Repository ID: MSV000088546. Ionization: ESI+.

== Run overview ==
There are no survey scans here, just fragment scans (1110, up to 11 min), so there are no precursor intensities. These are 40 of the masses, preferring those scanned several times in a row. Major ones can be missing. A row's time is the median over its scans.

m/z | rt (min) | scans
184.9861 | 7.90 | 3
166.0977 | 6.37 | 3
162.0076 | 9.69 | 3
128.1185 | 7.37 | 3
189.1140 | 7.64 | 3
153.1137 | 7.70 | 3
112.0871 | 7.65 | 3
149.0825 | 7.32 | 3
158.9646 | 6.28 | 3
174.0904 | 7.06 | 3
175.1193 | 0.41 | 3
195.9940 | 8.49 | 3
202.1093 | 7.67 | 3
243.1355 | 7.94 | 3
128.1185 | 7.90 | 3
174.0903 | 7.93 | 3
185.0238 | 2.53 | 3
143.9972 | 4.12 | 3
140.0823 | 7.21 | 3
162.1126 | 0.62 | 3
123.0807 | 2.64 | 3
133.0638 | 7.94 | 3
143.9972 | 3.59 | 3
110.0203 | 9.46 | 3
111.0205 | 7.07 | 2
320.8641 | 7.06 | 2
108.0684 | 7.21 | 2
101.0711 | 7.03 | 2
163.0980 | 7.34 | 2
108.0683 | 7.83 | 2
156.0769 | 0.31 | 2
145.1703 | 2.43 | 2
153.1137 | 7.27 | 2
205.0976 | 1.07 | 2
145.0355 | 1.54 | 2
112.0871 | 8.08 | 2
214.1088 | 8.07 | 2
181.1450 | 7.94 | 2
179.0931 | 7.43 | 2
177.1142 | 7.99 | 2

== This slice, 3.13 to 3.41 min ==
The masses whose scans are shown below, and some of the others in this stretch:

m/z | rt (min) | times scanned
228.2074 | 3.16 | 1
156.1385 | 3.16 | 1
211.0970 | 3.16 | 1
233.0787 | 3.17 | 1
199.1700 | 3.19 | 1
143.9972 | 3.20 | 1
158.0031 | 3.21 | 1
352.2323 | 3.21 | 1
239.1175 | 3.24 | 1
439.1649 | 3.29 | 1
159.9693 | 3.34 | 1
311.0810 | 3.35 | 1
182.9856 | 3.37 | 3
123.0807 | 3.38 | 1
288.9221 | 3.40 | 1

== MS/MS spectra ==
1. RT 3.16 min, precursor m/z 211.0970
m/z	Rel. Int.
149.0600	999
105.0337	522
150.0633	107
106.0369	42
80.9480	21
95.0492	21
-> [M+H]+ of C11H14O4, probably 2-(2-Hydroxyethoxy)ethyl benzoate, O=C(OCCOCCO)c1ccccc1.
Peaks: 149.0600: C9H9O2+; 105.0337: C7H5O+ benzoyl
Candidates for C11H14O4 [M+H]+, with the chance of each: 2-(2-Hydroxyethoxy)ethyl benzoate, O=C(OCCOCCO)c1ccccc1 (76%); none of these (24%)

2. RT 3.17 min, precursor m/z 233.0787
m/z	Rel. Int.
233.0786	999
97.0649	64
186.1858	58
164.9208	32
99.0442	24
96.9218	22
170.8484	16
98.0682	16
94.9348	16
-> Comes out with scan 1, and the two masses fit one molecule, C11H14O4, as [M+H]+ there and [M+Na]+ here. That would make the ion C11H14NaO4+.

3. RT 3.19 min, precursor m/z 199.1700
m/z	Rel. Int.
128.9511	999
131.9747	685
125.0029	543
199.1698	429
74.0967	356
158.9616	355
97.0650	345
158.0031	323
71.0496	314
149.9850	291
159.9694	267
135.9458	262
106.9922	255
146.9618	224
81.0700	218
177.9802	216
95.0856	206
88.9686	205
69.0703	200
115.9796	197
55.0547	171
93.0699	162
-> Likely formula C12H22O2 ([M+H]+, ion C12H23O2+). Much of the strong signal is not assigned to this ion.

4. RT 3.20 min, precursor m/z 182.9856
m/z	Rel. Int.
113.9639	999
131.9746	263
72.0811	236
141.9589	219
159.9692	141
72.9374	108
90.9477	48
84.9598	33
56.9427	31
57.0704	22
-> Reads as inorganic or metal-containing ion.

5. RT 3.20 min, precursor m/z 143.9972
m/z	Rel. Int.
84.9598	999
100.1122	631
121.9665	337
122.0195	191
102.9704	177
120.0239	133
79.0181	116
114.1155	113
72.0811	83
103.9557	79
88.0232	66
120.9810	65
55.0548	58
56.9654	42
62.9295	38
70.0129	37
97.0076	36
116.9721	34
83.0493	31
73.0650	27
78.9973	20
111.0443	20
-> Fragments with one fitting formula: 79.0181 C5H3O+.

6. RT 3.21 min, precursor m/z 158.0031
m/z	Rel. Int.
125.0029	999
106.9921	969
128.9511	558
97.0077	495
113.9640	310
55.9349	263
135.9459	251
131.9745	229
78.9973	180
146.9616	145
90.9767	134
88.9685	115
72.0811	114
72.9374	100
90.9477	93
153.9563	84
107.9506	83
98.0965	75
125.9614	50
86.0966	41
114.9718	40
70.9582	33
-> Unknown.

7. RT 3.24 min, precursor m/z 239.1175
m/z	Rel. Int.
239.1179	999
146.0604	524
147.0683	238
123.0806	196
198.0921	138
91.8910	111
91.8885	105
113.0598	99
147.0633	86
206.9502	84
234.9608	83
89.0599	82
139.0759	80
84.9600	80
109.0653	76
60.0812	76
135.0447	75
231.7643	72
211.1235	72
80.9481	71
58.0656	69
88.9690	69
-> Ion formula C15H15N2O+; adduct and structure open. This scan alone may not settle the call.
Peaks: 239.1179: C15H15N2O+ precursor; 211.1235: C14H15N2+; 198.0921: C13H12NO+; 147.0683: C9H9NO+•; 146.0604: C9H8NO+; 123.0806: C8H11O+; 109.0653: C7H9O+; 58.0656: C3H8N+

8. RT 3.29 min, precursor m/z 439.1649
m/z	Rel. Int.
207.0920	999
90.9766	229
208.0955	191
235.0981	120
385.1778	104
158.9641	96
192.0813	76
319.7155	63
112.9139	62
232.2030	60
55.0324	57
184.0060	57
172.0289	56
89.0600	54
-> Likely formula C22H23ClN6O2 ([M+H]+, ion C22H24ClN6O2+).
Peaks: 385.1778: C22H21N6O+; 235.0981: C14H11N4+; 207.0920: C14H11N2+; 192.0813: C14H10N+
Candidates for C22H23ClN6O2 [M+H]+, with the chance of each: CCCC(O)c1nc(Cl)c(CO)n1Cc1ccc(-c2ccccc2-c2nn[nH]n2)cc1 (7%); CCCCc1nc(Cl)c(C(O)O)n1Cc1ccc(-c2ccccc2-c2nn[nH]n2)cc1 (5%); CC(O)CCc1nc(Cl)c(CO)n1Cc1ccc(-c2ccccc2-c2nn[nH]n2)cc1 (4%); none of these (84%)

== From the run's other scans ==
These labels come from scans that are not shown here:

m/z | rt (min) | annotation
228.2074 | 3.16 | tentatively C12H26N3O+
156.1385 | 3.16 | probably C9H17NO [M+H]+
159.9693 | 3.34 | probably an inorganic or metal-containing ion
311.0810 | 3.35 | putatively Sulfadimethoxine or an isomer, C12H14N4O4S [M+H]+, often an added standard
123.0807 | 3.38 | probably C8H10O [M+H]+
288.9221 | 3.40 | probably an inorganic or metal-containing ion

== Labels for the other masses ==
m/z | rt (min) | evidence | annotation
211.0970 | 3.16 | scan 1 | likely 2-(2-Hydroxyethoxy)ethyl benzoate, C11H14O4 [M+H]+, usually a lab contaminant
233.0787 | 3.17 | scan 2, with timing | probably [M+Na]+ of the molecule that gives 211.0970 (likely 2-(2-Hydroxyethoxy)ethyl benzoate), usually a lab contaminant
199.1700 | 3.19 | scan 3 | probably C12H22O2 [M+H]+ (the spectrum may be mixed)
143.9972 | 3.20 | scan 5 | unlabelled
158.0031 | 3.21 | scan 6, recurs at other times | unlabelled (perhaps background, or a peak's tail)
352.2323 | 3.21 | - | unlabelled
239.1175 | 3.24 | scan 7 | probably C15H15N2O+
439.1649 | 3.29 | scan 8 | probably C22H23ClN6O2 [M+H]+
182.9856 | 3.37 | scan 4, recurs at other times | probably an inorganic or metal-containing ion (perhaps background, or a peak's tail)

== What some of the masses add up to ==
- At 3.16 min, 2 masses probably come from one molecule, likely 2-(2-Hydroxyethoxy)ethyl benzoate (C11H14O4), usually a lab contaminant: 211.0970 [M+H]+ and 233.0787 [M+Na]+.